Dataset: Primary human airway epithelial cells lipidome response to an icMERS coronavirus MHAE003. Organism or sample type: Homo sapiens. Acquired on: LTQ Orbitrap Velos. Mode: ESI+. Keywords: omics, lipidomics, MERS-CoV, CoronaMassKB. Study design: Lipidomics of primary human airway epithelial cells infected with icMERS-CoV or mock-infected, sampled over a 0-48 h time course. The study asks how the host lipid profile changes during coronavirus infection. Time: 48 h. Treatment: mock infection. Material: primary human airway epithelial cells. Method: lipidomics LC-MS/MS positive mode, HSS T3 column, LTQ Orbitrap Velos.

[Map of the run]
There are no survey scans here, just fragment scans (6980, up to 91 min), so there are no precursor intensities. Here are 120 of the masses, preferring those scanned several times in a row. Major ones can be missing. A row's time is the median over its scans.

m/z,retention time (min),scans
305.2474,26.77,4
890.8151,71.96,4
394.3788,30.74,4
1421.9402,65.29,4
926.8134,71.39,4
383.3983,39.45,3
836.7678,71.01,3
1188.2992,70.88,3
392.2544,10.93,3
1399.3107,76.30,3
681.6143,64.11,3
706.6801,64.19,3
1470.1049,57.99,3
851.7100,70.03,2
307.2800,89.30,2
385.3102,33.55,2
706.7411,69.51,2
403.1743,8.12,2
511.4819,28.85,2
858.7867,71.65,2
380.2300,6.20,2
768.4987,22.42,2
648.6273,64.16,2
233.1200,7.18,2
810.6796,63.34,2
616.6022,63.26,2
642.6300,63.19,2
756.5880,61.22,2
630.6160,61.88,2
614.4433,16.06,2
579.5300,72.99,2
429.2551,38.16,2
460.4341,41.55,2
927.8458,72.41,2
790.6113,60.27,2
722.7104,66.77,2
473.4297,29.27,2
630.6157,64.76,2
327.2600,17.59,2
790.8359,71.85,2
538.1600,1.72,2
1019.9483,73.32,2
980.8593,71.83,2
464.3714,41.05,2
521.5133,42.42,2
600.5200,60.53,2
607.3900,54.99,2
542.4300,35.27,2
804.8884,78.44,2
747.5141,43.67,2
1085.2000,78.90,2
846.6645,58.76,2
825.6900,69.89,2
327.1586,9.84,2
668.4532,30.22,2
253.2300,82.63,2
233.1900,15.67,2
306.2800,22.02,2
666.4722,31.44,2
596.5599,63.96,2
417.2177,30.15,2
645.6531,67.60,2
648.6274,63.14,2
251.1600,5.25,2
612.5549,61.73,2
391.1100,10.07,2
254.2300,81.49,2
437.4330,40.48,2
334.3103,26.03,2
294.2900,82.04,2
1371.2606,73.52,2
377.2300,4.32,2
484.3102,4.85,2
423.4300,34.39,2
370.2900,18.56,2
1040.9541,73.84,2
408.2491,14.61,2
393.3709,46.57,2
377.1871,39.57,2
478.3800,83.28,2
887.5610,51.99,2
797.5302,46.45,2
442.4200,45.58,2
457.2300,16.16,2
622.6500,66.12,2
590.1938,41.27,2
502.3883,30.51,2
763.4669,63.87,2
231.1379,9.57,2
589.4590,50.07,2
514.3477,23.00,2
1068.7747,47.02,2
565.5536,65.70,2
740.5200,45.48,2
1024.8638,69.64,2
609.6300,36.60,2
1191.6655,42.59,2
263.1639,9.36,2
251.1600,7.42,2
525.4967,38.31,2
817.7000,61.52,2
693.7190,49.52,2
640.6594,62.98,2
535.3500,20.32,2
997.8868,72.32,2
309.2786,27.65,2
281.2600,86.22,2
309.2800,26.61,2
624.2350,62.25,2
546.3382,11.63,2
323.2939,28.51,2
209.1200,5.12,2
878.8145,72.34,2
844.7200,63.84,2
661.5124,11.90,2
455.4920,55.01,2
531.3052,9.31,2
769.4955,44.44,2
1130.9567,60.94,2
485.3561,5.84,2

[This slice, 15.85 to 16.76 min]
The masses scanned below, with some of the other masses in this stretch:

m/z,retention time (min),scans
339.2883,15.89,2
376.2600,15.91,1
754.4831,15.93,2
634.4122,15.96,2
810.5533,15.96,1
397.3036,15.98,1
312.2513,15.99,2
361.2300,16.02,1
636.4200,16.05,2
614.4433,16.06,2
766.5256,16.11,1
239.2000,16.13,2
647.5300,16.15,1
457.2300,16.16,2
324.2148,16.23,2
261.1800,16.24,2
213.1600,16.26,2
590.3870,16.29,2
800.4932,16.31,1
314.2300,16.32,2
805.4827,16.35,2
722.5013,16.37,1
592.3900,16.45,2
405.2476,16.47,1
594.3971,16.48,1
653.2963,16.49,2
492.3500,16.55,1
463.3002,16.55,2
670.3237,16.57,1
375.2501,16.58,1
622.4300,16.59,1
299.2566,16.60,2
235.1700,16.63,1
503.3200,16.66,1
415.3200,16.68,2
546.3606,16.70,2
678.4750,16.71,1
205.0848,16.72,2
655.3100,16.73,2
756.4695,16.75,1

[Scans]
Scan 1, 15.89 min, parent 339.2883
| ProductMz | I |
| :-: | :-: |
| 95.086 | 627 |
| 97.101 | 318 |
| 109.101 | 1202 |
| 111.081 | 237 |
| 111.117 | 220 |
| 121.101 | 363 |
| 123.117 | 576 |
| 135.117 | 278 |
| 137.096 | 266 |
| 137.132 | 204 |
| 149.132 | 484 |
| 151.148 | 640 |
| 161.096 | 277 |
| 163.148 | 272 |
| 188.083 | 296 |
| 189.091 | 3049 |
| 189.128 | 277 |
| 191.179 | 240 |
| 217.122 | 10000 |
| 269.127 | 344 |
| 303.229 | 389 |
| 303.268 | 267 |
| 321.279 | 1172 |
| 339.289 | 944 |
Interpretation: Ion formula C21H39O3+; adduct and structure open. Some main peaks are unassigned, so the spectrum may be mixed.

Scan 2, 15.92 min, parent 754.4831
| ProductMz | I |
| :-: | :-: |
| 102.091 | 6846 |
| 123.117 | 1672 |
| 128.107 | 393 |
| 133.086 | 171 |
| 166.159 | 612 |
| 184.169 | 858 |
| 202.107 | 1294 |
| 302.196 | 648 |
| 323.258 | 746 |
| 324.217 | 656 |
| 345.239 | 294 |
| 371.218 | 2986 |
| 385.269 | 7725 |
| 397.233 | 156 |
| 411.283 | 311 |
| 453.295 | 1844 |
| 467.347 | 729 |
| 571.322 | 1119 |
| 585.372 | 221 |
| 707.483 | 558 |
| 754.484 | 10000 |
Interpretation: Fragments with one fitting formula: 166.159 C11H20N+, 123.117 C9H15+.

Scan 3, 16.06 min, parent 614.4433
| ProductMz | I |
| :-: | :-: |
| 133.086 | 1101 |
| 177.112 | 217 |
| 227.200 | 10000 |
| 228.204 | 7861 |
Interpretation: Tentatively CCCCCCCCCCCC(=O)OCCOCCOCCOCCOCCOCCOCCOCCOCCO or a related isomer (C30H60O11, [M+NH4]+). Class: Fatty Acyls.
Peak formulas, by exact mass:
  227.200 C14H27O2+
  133.086 C6H13O3+

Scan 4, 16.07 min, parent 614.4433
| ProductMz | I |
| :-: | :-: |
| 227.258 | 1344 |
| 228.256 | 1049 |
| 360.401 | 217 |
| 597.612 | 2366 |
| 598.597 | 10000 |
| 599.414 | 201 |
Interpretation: Ion formula C30H64NO11+; adduct and structure open. A better scan would help confirm this. Some main peaks are unassigned, so the spectrum may be mixed.

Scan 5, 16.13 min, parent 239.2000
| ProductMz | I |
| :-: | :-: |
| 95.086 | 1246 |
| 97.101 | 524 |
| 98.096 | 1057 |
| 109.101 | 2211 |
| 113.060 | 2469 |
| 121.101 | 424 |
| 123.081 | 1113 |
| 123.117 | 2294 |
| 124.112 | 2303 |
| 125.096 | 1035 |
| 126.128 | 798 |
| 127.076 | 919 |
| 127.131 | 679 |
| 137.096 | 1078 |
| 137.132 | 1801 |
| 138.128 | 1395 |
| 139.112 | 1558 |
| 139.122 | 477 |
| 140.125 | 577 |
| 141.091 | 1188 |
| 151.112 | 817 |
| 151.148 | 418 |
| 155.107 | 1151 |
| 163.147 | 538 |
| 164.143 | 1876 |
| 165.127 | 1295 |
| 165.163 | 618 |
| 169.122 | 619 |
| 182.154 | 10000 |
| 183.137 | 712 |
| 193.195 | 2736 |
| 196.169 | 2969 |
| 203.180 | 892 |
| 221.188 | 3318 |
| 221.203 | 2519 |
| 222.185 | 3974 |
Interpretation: Likely formula C15H26O2 ([M+H]+, ion C15H27O2+).

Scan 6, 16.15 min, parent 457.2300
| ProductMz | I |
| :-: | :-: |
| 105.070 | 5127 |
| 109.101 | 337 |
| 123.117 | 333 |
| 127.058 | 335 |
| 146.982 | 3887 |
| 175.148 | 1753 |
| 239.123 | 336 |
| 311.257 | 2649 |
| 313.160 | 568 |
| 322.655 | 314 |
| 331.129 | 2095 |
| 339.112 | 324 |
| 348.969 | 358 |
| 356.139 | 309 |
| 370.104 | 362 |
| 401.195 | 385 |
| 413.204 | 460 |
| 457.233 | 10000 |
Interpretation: Fragments with one fitting formula: 123.117 C9H15+, 109.101 C8H13+, 105.070 C8H9+.

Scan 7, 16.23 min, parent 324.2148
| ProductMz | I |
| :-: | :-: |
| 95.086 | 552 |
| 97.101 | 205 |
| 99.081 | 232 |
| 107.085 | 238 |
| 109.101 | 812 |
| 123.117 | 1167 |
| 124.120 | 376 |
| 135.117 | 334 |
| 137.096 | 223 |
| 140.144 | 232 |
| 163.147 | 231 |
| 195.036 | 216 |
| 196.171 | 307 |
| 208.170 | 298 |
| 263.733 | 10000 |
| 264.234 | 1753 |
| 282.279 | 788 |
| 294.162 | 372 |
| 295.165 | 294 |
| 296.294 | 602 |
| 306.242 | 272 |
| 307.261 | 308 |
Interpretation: Fragments with one fitting formula: 123.117 C9H15+, 109.101 C8H13+, 95.086 C7H11+.

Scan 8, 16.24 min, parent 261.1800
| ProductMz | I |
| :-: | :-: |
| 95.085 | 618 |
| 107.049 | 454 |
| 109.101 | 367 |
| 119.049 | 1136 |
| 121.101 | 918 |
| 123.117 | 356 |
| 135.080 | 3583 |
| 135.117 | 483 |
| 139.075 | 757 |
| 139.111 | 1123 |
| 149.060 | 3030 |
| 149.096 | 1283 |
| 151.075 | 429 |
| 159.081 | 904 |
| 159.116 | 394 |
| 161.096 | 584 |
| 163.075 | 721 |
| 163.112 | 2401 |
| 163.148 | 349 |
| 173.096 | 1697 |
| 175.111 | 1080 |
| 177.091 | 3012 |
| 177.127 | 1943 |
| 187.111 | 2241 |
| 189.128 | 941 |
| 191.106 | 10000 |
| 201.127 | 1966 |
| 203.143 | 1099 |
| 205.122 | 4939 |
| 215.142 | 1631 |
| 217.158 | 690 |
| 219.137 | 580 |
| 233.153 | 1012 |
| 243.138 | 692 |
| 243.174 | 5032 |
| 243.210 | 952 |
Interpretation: Fragments with one fitting formula: 95.085 C7H11+.

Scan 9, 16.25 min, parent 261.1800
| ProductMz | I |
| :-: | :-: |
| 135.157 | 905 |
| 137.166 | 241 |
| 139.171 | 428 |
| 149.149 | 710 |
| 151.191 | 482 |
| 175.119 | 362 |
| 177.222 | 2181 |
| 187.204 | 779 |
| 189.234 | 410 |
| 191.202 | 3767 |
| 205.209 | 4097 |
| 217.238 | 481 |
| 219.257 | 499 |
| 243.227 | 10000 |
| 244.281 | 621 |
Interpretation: Tentative composition C15H26NaO2+. Another ion of the same compound would help confirm this. Some main peaks are unassigned, so the spectrum may be mixed.

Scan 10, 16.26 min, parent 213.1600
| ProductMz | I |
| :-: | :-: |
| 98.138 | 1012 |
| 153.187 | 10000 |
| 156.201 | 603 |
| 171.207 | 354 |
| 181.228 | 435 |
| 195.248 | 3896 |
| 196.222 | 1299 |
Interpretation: Ion formula C11H21N2O2+; adduct and structure open. A better scan would help confirm this. Some main peaks are unassigned, so the spectrum may be mixed.

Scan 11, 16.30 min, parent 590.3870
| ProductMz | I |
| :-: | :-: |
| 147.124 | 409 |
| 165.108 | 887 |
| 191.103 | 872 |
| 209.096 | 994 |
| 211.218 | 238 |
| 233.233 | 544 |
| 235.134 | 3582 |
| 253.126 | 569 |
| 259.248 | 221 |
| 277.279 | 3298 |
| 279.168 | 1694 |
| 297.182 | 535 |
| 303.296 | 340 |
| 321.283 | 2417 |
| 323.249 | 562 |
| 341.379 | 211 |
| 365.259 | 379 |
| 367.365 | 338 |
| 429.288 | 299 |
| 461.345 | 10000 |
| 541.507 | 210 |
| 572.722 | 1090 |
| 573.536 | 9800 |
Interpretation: Ion formula C30H56NO10+; adduct and structure open. A better scan would help confirm this.

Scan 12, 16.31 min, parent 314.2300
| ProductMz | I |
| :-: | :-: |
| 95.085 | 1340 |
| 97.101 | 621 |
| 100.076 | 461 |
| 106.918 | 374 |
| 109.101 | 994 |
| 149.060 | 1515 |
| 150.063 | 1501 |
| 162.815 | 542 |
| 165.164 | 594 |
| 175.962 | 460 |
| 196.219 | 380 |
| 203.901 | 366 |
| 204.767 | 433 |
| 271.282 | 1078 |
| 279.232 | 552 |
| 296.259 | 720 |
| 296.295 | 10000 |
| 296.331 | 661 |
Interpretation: Fragments with one fitting formula: 109.101 C8H13+, 97.101 C7H13+, 95.085 C7H11+.

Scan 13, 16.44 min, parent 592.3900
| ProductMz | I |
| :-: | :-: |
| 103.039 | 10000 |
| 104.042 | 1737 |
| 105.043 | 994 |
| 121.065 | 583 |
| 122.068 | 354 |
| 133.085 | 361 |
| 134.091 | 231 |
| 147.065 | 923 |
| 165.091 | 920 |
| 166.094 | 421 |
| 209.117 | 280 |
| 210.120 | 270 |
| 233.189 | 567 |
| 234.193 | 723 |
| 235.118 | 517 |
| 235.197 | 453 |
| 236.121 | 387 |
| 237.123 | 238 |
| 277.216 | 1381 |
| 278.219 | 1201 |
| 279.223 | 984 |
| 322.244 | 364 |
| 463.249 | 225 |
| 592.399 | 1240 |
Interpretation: Likely formula C30H52O10 ([M+NH4]+, ion C30H56NO10+). What was isolated is the M+2 isotope of that ion.

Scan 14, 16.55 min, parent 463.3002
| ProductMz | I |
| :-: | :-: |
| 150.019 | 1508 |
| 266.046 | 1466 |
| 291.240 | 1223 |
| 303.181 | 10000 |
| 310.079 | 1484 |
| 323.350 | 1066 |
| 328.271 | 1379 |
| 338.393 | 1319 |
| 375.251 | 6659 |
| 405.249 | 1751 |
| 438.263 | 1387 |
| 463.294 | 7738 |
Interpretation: Ranked ion formulas (unconfirmed): C22H43N2O8+ 0.09.

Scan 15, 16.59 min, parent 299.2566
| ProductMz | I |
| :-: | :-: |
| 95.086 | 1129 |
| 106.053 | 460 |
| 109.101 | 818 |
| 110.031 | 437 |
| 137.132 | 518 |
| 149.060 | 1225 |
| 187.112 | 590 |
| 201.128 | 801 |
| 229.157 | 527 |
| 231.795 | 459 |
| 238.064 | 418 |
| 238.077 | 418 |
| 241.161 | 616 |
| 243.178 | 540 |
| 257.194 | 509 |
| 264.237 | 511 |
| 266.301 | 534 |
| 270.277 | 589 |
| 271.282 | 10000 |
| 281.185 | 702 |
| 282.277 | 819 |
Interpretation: Tentative composition C18H35O3+. This spectrum alone may not be enough to confirm it.

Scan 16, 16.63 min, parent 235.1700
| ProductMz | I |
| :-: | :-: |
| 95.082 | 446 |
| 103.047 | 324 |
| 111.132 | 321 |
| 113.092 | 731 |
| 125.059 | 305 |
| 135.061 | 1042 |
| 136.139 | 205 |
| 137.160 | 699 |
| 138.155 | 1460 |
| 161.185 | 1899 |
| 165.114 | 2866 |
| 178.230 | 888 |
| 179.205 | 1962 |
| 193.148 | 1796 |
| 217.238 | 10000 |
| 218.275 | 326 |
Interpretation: Tentative composition C15H23O2+. A better scan would help confirm this. Some main peaks are unassigned, so the spectrum may be mixed.

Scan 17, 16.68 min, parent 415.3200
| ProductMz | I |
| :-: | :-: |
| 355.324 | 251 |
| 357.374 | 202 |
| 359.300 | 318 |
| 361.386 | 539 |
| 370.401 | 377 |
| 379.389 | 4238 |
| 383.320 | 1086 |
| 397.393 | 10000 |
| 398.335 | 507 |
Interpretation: Ion formula C27H43O3+; adduct and structure open. A better scan would help confirm this. Some main peaks are unassigned, so the spectrum may be mixed.

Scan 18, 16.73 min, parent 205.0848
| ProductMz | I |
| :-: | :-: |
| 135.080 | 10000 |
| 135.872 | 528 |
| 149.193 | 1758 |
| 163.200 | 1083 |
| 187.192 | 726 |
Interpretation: Tentative composition C12H13O3+.
Peak formulas, by exact mass:
  135.080 C9H11O+ (loss of C3H2O2)

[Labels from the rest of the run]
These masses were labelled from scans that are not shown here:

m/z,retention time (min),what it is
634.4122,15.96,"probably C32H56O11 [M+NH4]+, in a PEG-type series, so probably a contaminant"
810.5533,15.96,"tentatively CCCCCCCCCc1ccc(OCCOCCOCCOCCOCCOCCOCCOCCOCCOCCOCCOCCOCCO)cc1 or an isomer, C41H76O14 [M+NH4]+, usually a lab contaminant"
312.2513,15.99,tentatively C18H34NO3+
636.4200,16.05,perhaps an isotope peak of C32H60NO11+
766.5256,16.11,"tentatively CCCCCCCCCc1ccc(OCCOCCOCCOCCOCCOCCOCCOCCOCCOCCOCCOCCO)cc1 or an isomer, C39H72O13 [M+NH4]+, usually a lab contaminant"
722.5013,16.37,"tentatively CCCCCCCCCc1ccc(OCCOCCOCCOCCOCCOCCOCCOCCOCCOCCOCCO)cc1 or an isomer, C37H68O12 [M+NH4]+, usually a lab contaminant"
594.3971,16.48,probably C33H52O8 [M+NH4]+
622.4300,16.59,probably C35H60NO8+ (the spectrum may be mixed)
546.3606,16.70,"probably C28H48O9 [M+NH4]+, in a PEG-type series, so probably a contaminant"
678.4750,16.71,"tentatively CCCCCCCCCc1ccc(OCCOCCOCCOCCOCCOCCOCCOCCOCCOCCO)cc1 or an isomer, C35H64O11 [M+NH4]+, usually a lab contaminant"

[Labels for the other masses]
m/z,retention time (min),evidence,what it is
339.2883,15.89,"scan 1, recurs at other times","probably C21H39O3+ (the spectrum may be mixed) (perhaps background, or a peak's tail)"
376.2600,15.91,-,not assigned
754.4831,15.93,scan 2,not assigned
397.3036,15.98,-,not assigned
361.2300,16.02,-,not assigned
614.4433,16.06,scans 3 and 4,"tentatively CCCCCCCCCCCC(=O)OCCOCCOCCOCCOCCOCCOCCOCCOCCO or an isomer, C30H60O11 [M+NH4]+, usually a lab contaminant"
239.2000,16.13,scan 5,probably C15H26O2 [M+H]+
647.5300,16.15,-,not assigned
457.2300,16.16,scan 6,not assigned
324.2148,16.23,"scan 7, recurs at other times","not assigned (perhaps background, or a peak's tail)"
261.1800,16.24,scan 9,tentatively C15H26NaO2+ (the spectrum may be mixed)
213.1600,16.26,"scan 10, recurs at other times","probably C11H21N2O2+ (the spectrum may be mixed) (perhaps background, or a peak's tail)"
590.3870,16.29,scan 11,"probably C30H56NO10+, in a PEG-type series, so probably a contaminant"
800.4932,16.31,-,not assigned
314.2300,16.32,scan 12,not assigned
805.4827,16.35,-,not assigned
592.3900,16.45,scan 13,perhaps an isotope peak of C30H56NO10+
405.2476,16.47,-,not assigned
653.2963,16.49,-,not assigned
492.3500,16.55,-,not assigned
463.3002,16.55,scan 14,not assigned
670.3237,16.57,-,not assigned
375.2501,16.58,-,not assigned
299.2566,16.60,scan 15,tentatively C18H35O3+
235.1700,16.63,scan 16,tentatively C15H23O2+ (the spectrum may be mixed)
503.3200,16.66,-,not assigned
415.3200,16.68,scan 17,probably C27H43O3+ (the spectrum may be mixed)
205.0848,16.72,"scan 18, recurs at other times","tentatively C12H13O3+ (perhaps background, or a peak's tail)"
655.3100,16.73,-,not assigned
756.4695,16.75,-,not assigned